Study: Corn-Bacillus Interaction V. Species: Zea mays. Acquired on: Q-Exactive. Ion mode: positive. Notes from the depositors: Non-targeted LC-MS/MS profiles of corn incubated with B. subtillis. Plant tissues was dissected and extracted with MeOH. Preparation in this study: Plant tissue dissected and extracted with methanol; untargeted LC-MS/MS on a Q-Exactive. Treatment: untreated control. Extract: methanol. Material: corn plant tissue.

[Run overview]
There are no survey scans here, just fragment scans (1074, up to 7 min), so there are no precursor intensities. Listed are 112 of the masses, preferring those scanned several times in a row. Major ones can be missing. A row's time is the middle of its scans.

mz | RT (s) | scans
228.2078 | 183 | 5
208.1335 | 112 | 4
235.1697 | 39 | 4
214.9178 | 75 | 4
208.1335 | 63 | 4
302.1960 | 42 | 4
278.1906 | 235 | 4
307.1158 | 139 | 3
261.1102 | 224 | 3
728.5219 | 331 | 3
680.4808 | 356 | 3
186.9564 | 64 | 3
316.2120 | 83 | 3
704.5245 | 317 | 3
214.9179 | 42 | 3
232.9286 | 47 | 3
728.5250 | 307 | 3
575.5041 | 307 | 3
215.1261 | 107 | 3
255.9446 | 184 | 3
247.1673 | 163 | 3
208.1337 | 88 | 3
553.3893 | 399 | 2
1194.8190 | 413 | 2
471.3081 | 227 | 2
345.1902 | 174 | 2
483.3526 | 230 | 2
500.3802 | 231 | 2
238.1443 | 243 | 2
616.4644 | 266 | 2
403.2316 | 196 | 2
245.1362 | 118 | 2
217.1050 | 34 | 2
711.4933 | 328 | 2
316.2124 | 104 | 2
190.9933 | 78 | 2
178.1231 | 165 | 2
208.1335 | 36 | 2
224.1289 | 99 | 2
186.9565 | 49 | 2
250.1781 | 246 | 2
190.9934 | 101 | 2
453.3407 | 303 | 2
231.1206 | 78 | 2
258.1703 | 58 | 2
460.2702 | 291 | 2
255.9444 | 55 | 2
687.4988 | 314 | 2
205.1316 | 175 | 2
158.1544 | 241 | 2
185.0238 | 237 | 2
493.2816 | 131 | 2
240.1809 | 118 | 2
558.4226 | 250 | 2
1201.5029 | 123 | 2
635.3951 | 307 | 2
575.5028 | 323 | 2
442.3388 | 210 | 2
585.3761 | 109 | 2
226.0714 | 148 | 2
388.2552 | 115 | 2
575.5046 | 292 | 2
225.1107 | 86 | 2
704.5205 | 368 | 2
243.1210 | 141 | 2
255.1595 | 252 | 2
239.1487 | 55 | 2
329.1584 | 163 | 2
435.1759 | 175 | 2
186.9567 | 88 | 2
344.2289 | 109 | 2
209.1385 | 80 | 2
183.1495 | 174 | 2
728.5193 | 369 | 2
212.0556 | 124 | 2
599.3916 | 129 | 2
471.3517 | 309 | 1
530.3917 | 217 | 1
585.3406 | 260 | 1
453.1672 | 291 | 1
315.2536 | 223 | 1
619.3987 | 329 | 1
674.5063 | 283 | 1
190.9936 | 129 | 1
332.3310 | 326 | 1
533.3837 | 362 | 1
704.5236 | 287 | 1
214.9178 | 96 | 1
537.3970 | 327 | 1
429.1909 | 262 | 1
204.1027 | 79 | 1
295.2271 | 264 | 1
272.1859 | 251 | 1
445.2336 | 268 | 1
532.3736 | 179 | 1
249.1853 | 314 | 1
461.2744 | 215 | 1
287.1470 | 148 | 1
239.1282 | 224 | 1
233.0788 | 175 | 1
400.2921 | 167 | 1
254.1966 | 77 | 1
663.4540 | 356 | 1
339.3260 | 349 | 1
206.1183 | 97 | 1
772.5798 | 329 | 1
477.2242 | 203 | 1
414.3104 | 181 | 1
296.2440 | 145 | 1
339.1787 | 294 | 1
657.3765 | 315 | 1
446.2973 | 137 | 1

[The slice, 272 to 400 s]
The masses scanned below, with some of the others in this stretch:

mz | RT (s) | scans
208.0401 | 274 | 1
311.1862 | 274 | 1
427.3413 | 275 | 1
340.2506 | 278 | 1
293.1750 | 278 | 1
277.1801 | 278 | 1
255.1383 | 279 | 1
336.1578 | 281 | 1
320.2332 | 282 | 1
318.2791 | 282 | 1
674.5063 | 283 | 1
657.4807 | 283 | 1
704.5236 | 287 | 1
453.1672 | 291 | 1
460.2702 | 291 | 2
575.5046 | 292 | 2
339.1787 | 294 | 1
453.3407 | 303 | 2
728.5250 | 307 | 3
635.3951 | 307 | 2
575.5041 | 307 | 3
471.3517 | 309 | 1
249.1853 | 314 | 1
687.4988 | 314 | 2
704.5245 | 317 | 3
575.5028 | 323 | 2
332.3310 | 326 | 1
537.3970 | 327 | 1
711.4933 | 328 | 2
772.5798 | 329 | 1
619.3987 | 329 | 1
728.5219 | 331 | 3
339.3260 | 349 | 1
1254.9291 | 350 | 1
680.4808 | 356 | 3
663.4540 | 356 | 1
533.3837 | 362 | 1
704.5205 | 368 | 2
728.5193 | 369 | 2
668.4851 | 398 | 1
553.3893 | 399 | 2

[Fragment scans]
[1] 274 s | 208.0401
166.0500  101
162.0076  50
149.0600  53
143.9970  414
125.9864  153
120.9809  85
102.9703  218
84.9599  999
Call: Probably not a sample metabolite as such: calcium adduct ion, CaC7H10N3O2+. Estimated probability 0.80.

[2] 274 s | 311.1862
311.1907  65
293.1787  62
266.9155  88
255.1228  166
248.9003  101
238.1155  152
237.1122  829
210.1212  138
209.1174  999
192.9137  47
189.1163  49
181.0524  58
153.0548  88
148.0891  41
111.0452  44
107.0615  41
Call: Tentative composition C17H27O5+. Estimated probability 0.58.
Annotated peaks:
  111.0452 = C6H7O2+
  153.0548 = C8H9O3+
  209.1174 = C12H17O3+
  237.1122 = C13H17O4+ (C4H10O lost)
  255.1228 = C13H19O5+ (C4H8 lost)

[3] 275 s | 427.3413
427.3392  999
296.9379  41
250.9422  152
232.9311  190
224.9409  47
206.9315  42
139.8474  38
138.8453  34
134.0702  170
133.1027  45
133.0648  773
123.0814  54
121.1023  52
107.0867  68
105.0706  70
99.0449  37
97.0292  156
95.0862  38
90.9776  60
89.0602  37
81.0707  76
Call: Ranked ion formulas (unconfirmed): C25H47O5+, score 0.54. The first would be C25H46O5 as [M+H]+. If C25H47O5+: assigned ions: 133.0648 C9H9O+, 123.0814 C8H11O+, 121.1023 C9H13+, 107.0867 C8H11+, 105.0706 C8H9+, 99.0449 C5H7O2+, 97.0292 C5H5O2+, 95.0862 C7H11+, 81.0707 C6H9+.

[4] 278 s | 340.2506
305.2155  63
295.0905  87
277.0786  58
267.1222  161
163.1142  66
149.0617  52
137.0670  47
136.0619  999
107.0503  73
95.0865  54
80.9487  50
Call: Low-mass fragments fit 107.0503 C7H7O+, 95.0865 C7H11+.

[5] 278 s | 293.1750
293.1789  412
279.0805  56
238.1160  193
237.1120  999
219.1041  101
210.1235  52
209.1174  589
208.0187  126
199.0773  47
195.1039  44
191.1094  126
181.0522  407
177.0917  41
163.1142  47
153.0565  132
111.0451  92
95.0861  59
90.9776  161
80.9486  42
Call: Tentative composition C17H25O4+. Estimated probability 0.62.
Annotated peaks:
  95.0861 = C7H11+
  111.0451 = C6H7O2+
  177.0917 = C11H13O2+
  209.1174 = C12H17O3+ (C5H8O lost)
  237.1120 = C13H17O4+ (C4H8 lost)

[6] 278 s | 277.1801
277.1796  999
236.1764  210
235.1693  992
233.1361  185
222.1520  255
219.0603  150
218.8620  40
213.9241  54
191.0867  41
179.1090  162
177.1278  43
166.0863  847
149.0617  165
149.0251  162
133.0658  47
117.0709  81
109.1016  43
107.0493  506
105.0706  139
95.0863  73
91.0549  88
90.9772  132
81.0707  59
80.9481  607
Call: Ion formula C17H25O3+; adduct and structure open. This scan alone may not settle the call.

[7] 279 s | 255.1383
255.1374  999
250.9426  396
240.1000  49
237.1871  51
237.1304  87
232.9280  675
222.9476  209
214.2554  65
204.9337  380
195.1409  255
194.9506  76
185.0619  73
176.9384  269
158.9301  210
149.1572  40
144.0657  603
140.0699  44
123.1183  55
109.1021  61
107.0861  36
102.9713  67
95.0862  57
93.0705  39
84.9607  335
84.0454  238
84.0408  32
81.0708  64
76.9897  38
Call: Tentative composition C17H19O2+. This scan alone may not settle the call. Some main peaks are unassigned, so the spectrum may be mixed.

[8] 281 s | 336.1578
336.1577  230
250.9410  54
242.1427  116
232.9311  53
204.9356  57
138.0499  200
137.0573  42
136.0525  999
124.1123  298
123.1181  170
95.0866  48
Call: Low-mass fragments fit 124.1123 C8H14N+, 123.1181 C9H15+.

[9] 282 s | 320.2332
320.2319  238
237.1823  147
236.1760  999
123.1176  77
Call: Ranked ion formulas (unconfirmed): C18H30N3O2+, score 0.60. The first would be C18H29N3O2 as [M+H]+. If C18H30N3O2+: fragments: 236.1760 C13H22N3O+, 123.1176 C9H15+.

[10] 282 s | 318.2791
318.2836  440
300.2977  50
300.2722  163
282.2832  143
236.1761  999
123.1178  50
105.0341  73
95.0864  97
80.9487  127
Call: Tentative composition C21H36NO+. Some main peaks are unassigned, so the spectrum may be mixed.

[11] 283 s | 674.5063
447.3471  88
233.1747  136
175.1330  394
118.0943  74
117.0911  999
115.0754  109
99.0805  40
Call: [M+NH4]+ of C33H68O12, probably PPG (11), CC(O)COC(C)COC(C)COC(C)COC(C)COC(C)COC(C)COC(C)COC(C)COC(C)COC(C)CO. Estimated probability 0.71. Likely class: Organooxygen compounds.
Annotated peaks:
  99.0805 = C6H11O+
  115.0754 = C6H11O2+
  117.0911 = C6H13O2+
  175.1330 = C9H19O3+
  233.1747 = C12H25O4+
Candidates for C33H68O12 [M+NH4]+, with the chance of each:
  PPG (11), CC(O)COC(C)COC(C)COC(C)COC(C)COC(C)COC(C)COC(C)COC(C)COC(C)COC(C)CO (0.71)
  other (0.29)

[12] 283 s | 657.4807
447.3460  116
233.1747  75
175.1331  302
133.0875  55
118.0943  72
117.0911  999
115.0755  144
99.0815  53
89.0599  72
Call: Comes out with scan 11, and together they fit one molecule, C33H68O12, as [M+NH4]+ there and [M+H]+ here. [M+H]+ of C33H68O12, probably PPG (11), CC(O)COC(C)COC(C)COC(C)COC(C)COC(C)COC(C)COC(C)COC(C)COC(C)COC(C)CO. Estimated probability 0.82. Likely class: Organooxygen compounds.
Annotated peaks:
  89.0599 = C4H9O2+ (piece *COC(C)CO)
  99.0815 = C6H11O+
  115.0755 = C6H11O2+
  117.0911 = C6H13O2+
  175.1331 = C9H19O3+
  233.1747 = C12H25O4+
Candidates for C33H68O12 [M+H]+, with the chance of each:
  PPG (11), CC(O)COC(C)COC(C)COC(C)COC(C)COC(C)COC(C)COC(C)COC(C)COC(C)COC(C)CO (0.82)
  other (0.18)

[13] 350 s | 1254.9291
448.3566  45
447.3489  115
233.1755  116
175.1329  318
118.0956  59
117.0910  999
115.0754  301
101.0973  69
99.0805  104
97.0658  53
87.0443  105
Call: [M+NH4]+ of C63H128O22, probably CC(O)COC(C)COC(C)COC(C)COC(C)COC(C)COC(C)COC(C)COC(C)COC(C)COC(C)COC(C)COC(C)COC(C)COC(C)COC(C)COC(C)COC(C)COC(C)COC(C)COC(C)CO. Estimated probability 0.76.
Annotated peaks:
  87.0443 = C4H7O2+
  97.0658 = C6H9O+
  99.0805 = C6H11O+
  101.0973 = C6H13O+
  115.0754 = C6H11O2+
  117.0910 = C6H13O2+
  175.1329 = C9H19O3+
  233.1755 = C12H25O4+
  447.3489 = C28H47O4+
  448.3566 = C31H46NO+
Candidates for C63H128O22 [M+NH4]+, with the chance of each:
  CC(O)COC(C)COC(C)COC(C)COC(C)COC(C)COC(C)COC(C)COC(C)COC(C)COC(C)COC(C)COC(C)COC(C)COC(C)COC(C)COC(C)COC(C)COC(C)COC(C)COC(C)CO (0.76)
  other (0.24)

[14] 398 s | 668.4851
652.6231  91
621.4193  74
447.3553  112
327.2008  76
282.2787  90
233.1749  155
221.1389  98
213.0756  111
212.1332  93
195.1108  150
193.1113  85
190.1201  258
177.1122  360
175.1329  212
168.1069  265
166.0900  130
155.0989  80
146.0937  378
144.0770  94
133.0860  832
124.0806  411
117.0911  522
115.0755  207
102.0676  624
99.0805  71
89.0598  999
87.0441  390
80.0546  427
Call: Low-mass fragments fit 89.0598 C4H9O2+, 87.0441 C4H7O2+.

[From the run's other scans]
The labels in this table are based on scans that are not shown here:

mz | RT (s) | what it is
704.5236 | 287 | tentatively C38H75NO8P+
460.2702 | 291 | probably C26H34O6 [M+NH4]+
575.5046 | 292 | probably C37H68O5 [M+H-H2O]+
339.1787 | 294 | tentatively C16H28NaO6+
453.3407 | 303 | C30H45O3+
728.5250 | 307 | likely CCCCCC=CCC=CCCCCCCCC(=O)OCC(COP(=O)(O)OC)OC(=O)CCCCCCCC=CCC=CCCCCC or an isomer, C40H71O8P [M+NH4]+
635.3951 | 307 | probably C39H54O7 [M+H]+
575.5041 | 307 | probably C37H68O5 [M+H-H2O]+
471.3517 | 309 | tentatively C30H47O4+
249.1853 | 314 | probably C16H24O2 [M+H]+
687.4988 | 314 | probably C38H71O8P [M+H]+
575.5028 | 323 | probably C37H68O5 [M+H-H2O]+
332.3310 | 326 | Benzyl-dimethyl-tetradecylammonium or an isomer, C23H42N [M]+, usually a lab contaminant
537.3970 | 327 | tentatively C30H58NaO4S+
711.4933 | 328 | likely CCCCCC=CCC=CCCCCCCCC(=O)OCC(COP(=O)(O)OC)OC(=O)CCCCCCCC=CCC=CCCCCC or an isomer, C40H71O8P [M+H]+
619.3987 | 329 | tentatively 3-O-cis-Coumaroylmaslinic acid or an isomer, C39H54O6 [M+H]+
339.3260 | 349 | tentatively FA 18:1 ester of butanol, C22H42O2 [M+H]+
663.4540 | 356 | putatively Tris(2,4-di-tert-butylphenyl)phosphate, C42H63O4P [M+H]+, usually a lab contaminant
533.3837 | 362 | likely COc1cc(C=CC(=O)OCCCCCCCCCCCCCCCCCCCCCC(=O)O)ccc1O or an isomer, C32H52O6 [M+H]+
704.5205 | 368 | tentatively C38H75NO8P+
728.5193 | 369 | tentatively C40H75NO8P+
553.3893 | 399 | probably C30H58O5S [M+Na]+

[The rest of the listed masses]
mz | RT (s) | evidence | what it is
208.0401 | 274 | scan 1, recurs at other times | probably a calcium adduct ion (perhaps background, or a peak's tail)
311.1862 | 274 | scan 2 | tentatively C17H27O5+
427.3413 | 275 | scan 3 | unassigned
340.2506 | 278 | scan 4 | unassigned
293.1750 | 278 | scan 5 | tentatively C17H25O4+
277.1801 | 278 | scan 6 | probably C17H25O3+
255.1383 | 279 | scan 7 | tentatively C17H19O2+ (the spectrum may be mixed)
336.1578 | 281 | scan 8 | unassigned
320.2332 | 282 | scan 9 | unassigned
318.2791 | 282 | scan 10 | tentatively C21H36NO+ (the spectrum may be mixed)
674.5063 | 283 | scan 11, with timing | probably [M+NH4]+ of the molecule that gives 657.4807 (likely PPG (11)), usually a lab contaminant
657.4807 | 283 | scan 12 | likely PPG (11), C33H68O12 [M+H]+, usually a lab contaminant
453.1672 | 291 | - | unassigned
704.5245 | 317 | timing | probably [M+NH4]+ of the molecule that gives 687.4988 (C38H71O8P)
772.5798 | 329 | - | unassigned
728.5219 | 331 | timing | probably [M+NH4]+ of the molecule that gives 711.4933 (C40H71O8P)
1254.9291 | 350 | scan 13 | likely CC(O)COC(C)COC(C)COC(C)COC(C)COC(C)COC(C)COC(C)COC(C)COC(C)COC(C)COC(C)COC(C)COC(C)COC(C)COC(C)COC(C)COC(C)COC(C)COC(C)COC(C)CO, C63H128O22 [M+NH4]+, usually a lab contaminant
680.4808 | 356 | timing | probably [M+NH4]+ of the molecule that gives 663.4540 (putatively Tris(2,4-di-tert-butylphenyl)phosphate), usually a lab contaminant
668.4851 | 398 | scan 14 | unassigned

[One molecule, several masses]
- At 283 s, 2 masses probably come from one molecule, likely PPG (11) (C33H68O12), usually a lab contaminant: 657.4807 [M+H]+ and 674.5063 [M+NH4]+.
- At 314 s, 2 masses probably come from one molecule, C38H71O8P: 687.4988 [M+H]+ and 704.5245 [M+NH4]+.
- At 328 s, 2 masses probably come from one molecule, likely CCCCCC=CCC=CCCCCCCCC(=O)OCC(COP(=O)(O)OC)OC(=O)CCCCCCCC=CCC=CCCCCC or an isomer (C40H71O8P): 711.4933 [M+H]+ and 728.5219 [M+NH4]+.
- At 356 s, 2 masses probably come from one molecule, putatively Tris(2,4-di-tert-butylphenyl)phosphate (C42H63O4P), usually a lab contaminant: 663.4540 [M+H]+ and 680.4808 [M+NH4]+.